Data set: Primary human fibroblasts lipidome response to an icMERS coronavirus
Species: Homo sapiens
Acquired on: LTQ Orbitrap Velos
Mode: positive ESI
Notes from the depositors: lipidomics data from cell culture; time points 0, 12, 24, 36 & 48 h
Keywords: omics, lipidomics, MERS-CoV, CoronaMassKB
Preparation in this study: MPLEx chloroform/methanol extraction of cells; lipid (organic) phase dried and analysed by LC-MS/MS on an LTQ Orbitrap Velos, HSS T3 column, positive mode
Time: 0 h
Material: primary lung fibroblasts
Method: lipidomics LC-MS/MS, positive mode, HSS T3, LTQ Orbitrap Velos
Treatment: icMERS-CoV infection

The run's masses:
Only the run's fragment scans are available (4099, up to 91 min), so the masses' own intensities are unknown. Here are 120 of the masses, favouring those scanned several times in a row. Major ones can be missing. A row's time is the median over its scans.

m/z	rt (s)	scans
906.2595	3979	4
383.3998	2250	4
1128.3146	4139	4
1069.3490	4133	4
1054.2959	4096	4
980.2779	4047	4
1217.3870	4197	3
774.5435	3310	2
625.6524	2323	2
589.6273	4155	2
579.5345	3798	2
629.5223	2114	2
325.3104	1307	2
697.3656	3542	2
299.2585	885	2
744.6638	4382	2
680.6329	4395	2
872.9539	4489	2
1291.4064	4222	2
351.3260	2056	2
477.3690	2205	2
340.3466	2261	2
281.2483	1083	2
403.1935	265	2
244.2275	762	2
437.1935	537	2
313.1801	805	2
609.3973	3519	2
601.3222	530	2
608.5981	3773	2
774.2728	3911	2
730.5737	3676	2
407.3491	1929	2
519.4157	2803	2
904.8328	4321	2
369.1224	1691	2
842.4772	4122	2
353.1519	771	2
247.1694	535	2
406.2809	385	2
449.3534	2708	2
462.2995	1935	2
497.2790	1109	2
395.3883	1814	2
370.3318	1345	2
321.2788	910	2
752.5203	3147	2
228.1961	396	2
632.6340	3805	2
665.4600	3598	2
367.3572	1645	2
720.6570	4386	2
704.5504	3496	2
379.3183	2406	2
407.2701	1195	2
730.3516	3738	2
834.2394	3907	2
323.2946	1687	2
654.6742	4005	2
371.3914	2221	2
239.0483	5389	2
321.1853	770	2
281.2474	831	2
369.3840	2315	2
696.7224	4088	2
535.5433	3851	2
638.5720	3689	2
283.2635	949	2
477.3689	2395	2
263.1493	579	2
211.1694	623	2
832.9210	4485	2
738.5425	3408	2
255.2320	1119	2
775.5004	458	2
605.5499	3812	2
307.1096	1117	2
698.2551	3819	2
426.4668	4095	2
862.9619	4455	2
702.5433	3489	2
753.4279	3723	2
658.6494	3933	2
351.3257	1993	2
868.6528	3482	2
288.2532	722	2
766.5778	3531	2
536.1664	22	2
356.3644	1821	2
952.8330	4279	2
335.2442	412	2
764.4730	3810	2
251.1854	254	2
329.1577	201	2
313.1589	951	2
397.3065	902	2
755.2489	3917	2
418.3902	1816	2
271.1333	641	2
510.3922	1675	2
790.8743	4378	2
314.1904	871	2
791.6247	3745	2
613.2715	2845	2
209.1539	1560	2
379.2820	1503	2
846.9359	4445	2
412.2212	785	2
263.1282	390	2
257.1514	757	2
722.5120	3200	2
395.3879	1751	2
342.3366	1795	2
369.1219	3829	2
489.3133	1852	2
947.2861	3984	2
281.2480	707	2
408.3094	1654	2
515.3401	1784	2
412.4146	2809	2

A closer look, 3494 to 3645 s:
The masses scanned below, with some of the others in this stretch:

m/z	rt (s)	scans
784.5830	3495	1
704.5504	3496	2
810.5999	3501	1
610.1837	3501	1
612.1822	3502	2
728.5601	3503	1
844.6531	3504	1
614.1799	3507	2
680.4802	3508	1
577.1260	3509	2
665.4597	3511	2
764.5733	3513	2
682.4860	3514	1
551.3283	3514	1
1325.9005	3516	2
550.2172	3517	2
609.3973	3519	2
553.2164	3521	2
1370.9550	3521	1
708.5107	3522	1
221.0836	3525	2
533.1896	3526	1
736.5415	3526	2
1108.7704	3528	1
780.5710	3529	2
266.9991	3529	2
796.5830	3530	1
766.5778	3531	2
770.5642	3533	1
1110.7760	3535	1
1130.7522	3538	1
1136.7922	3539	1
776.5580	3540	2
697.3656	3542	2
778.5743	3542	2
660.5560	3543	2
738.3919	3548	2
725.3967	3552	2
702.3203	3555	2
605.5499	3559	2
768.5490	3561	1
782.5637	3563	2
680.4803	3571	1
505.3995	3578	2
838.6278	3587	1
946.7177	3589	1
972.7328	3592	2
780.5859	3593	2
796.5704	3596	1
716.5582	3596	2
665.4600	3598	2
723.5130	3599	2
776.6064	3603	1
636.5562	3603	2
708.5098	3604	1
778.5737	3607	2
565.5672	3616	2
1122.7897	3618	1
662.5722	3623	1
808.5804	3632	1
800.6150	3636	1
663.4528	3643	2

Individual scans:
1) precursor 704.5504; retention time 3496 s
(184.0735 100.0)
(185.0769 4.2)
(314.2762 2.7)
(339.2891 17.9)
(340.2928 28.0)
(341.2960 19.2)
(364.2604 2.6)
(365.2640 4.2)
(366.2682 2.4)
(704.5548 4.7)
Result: A weak lead: PE O-34:2, C39H76NO7P, [M+H]+. The selected precursor is its M+2 isotope peak.

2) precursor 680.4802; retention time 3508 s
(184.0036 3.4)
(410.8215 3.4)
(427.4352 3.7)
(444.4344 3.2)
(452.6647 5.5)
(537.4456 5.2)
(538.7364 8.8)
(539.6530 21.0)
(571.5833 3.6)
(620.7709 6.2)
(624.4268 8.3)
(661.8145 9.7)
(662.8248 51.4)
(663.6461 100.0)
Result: Best ion formula, uncertain: C42H67NO4P+. This ion alone may not settle the call. Much of the strong signal is not assigned to this ion.

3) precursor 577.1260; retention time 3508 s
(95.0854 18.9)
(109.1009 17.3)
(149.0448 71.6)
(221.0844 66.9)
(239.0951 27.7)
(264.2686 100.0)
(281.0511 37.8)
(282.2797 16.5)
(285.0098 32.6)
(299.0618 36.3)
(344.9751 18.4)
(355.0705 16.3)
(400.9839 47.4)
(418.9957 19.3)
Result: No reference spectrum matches. Formula: undetermined. Low-mass fragments fit 109.1009 C8H13+, 95.0854 C7H11+.

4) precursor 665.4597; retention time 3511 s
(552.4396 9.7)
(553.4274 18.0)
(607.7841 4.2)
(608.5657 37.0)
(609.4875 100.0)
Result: Best ion formula, uncertain: C42H64O4P+. The selected precursor is its M+2 isotope peak.

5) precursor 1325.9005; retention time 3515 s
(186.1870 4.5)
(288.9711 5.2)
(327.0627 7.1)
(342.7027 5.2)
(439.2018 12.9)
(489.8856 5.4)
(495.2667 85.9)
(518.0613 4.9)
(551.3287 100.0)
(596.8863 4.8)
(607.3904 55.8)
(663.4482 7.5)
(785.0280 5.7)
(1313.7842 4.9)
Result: Composition C84H127O8P2+; not identified further. This ion alone may not settle the call. Much of the strong signal is not assigned to this ion.

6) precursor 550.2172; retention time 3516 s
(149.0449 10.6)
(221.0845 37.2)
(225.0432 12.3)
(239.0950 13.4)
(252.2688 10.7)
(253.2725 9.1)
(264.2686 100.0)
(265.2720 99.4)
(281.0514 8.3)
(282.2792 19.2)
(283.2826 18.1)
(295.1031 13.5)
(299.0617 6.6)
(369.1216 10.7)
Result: Likely siloxane background ion. This scan alone may not settle the call.

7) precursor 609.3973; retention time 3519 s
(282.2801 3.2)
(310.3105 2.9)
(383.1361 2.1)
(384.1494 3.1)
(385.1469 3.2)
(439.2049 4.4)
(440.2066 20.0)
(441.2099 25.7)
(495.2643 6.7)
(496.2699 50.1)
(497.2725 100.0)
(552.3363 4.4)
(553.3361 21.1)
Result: Best ion formula, uncertain: C38H56O4P+. The selected precursor is its M+2 isotope peak.

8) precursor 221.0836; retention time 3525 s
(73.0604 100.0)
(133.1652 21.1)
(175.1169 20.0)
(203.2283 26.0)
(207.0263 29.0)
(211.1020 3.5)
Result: Likely siloxane background ion. This scan alone may not settle the call.

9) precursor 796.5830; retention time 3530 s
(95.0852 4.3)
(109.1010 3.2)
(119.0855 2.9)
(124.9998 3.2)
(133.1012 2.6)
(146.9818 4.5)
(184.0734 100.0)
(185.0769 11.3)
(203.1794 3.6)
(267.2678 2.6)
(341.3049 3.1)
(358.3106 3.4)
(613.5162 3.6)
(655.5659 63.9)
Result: Assigned ions: 655.5659 C43H75O4+, 184.0734 C5H15NO4P+, 95.0852 C7H11+. Composition C45H83NO8P+; not identified further. Class: Glycerophospholipids.

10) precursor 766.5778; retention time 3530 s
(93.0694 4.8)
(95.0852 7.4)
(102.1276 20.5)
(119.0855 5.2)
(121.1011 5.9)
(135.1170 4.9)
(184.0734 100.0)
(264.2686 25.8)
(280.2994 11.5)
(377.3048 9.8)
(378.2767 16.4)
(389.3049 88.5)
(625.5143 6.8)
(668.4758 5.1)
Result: A weak lead: PC 36:3, C44H82NO8P, [M+H-H2O]+. This scan alone may not settle the call.

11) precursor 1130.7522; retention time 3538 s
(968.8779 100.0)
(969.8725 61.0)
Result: Best ion formula, uncertain: C58H109NNaO18+. This ion alone may not settle the call.

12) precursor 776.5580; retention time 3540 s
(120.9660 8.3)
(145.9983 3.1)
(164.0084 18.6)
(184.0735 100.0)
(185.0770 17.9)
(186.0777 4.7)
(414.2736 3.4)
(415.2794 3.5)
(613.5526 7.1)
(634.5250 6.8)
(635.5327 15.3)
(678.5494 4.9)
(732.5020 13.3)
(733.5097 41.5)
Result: Composition C45H79NO7P+; not identified further. Class: Glycerophospholipids. This scan alone may not settle the call.

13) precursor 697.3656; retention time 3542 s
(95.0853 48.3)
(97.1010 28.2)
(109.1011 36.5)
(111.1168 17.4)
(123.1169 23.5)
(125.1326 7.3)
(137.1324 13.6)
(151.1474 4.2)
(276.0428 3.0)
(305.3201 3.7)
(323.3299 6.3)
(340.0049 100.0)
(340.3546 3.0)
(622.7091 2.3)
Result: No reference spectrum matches. Formula: undetermined. Low-mass fragments fit 123.1169 C9H15+, 111.1168 C8H15+, 109.1011 C8H13+, 97.1010 C7H13+, 95.0853 C7H11+.

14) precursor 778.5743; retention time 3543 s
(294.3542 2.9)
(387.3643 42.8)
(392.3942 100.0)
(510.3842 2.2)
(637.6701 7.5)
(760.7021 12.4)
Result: Best ion formula, uncertain: C45H81NO7P+. Much of the strong signal is not assigned to this ion.

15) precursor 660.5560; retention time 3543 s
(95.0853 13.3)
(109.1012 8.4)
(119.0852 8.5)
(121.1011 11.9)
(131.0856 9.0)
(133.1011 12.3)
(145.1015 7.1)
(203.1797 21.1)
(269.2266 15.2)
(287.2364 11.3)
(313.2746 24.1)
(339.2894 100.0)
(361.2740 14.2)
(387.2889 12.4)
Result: Lipid: DG 38:5 (C41H70O5, [M+NH4]+).

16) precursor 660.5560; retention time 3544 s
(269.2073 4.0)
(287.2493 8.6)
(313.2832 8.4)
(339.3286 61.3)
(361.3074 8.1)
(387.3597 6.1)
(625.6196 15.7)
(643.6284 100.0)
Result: Composition C41H74NO5+; not identified further. This scan alone may not settle the call. Much of the strong signal is not assigned to this ion.

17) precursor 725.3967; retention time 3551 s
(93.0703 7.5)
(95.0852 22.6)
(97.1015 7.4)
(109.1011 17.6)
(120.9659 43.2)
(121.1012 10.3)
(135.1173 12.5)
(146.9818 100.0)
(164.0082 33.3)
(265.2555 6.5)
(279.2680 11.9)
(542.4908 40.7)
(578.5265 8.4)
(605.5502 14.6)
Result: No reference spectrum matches. Formula: undetermined. Low-mass fragments fit 135.1173 C10H15+, 121.1012 C9H13+, 109.1011 C8H13+, 95.0852 C7H11+, 93.0703 C7H9+.

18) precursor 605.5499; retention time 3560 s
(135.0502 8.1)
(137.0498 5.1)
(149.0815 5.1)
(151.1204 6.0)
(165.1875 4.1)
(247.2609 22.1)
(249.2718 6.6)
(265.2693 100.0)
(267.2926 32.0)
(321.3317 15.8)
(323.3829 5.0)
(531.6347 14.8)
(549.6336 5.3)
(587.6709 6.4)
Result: Composition C39H73O4+; not identified further. This scan alone may not settle the call. Much of the strong signal is not assigned to this ion.

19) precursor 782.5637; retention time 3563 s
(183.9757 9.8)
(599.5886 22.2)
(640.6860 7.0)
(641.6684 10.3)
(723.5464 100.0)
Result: Composition C42H82NNaO8P+; not identified further. This scan alone may not settle the call. Much of the strong signal is not assigned to this ion.

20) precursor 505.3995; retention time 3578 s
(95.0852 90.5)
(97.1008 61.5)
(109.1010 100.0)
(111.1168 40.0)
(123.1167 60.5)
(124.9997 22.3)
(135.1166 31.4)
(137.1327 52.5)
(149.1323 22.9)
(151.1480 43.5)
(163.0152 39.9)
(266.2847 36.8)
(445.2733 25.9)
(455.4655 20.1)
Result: Best ion formula, uncertain: C30H53N2O4+. This scan alone may not settle the call.

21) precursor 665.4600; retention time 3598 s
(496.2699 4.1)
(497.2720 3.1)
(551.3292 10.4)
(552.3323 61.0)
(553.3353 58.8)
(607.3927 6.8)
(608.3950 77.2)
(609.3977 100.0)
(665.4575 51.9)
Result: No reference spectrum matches. Tentative formulas, best first: C38H65O9+ 0.16. Mass differences fit C4H8 to 609.3977.

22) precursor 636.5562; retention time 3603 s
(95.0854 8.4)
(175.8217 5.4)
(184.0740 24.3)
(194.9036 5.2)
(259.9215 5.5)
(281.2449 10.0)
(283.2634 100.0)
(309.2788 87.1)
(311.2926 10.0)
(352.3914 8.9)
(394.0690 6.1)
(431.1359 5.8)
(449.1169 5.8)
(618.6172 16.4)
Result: Best ion formula, uncertain: C39H74NO5+.

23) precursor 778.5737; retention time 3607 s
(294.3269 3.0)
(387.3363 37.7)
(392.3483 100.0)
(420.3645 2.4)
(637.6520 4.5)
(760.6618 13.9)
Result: Composition C45H81NO7P+; not identified further. This scan alone may not settle the call. Much of the strong signal is not assigned to this ion.

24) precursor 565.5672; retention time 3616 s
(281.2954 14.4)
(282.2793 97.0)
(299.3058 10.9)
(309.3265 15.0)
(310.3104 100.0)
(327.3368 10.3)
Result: Fragment formulas: 310.3104 C20H40NO+, 282.2793 C18H36NO+. Tentatively N-[2-(hexadecanoylamino)ethyl]octadecanamide, CCCCCCCCCCCCCCCCCC(=O)NCCNC(=O)CCCCCCCCCCCCCCC or a related isomer (C36H72N2O2, [M+H]+). Class: Fatty Acyls.
Structure candidates for C36H72N2O2 [M+H]+, most likely first:
N-[2-(hexadecanoylamino)ethyl]octadecanamide, CCCCCCCCCCCCCCCCCC(=O)NCCNC(=O)CCCCCCCCCCCCCCC 0.47
none of these 0.53

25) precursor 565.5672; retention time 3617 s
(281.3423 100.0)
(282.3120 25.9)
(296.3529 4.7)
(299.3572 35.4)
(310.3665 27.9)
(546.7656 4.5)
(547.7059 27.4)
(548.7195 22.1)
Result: Composition C36H73N2O2+; not identified further. This scan alone may not settle the call. Much of the strong signal is not assigned to this ion.

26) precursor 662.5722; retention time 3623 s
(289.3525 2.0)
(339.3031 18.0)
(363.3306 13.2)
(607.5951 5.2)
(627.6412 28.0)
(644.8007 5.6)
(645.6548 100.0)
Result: Likely inorganic or metal-containing ion.

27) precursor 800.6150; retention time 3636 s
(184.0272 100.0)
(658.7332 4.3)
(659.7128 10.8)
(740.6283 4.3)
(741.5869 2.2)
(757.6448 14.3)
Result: Best ion formula, uncertain: C45H87NO8P+. This scan alone may not settle the call.

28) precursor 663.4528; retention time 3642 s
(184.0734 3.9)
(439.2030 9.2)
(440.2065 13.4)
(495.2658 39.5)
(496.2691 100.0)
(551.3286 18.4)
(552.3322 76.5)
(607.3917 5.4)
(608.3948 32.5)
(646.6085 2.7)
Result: Likely Tris(2,4-di-tert-butylphenyl)phosphate, CC(C)(C)c1ccc(OP(=O)(Oc2ccc(C(C)(C)C)cc2C(C)(C)C)Oc2ccc(C(C)(C)C)cc2C(C)(C)C)c(C(C)(C)C)c1 (C42H63O4P, [M+H]+).

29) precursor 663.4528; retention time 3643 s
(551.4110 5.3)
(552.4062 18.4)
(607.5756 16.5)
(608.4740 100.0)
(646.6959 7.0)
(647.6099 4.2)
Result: Composition C42H64O4P+; not identified further. This scan alone may not settle the call.

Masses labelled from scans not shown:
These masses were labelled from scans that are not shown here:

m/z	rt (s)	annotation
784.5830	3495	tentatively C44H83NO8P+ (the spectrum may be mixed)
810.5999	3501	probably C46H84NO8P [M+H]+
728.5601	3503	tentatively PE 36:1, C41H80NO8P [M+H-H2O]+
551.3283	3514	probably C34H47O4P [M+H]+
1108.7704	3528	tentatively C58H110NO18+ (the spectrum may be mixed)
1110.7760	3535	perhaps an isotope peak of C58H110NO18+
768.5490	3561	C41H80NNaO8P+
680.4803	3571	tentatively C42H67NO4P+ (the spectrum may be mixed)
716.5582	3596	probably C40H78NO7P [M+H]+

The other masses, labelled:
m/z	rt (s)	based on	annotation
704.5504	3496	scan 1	perhaps an isotope peak of C39H77NO7P+
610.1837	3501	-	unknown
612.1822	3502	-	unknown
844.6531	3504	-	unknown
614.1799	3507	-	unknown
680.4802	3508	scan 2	tentatively C42H67NO4P+ (the spectrum may be mixed)
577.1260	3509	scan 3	unknown
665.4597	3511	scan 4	perhaps an isotope peak of C42H64O4P+
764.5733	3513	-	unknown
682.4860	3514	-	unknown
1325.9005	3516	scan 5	probably C84H127O8P2+ (the spectrum may be mixed)
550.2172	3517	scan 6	probably a siloxane background ion
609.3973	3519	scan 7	perhaps an isotope peak of C38H56O4P+
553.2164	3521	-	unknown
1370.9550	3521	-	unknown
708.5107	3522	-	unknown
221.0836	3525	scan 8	probably a siloxane background ion
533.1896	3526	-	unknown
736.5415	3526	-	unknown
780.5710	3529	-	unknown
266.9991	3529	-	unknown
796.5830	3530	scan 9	C45H83NO8P+
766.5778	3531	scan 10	tentatively PC 36:3, C44H82NO8P [M+H-H2O]+
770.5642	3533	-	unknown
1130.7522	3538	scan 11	tentatively C58H109NNaO18+
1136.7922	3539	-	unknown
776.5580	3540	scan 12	probably C45H79NO7P+
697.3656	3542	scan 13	unknown
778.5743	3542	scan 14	tentatively C45H81NO7P+ (the spectrum may be mixed)
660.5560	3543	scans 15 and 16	DG 38:5, C41H70O5 [M+NH4]+
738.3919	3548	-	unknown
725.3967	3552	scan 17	unknown
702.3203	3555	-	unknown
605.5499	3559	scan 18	probably C39H73O4+ (the spectrum may be mixed)
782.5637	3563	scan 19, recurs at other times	probably C42H82NNaO8P+ (the spectrum may be mixed) (perhaps background, or a peak's tail)
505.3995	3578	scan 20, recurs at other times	tentatively C30H53N2O4+ (perhaps background, or a peak's tail)
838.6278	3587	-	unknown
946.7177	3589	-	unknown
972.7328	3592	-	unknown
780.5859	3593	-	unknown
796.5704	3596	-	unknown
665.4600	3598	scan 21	unknown
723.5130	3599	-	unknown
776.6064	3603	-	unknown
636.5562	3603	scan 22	tentatively C39H74NO5+
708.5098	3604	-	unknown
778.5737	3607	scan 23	probably C45H81NO7P+ (the spectrum may be mixed)
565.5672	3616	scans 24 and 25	tentatively N-[2-(hexadecanoylamino)ethyl]octadecanamide or an isomer, C36H72N2O2 [M+H]+, usually a lab contaminant
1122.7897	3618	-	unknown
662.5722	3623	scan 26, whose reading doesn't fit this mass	unknown
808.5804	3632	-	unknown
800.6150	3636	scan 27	tentatively C45H87NO8P+
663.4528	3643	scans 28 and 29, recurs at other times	likely Tris(2,4-di-tert-butylphenyl)phosphate, C42H63O4P [M+H]+, usually a lab contaminant (perhaps background, or a peak's tail)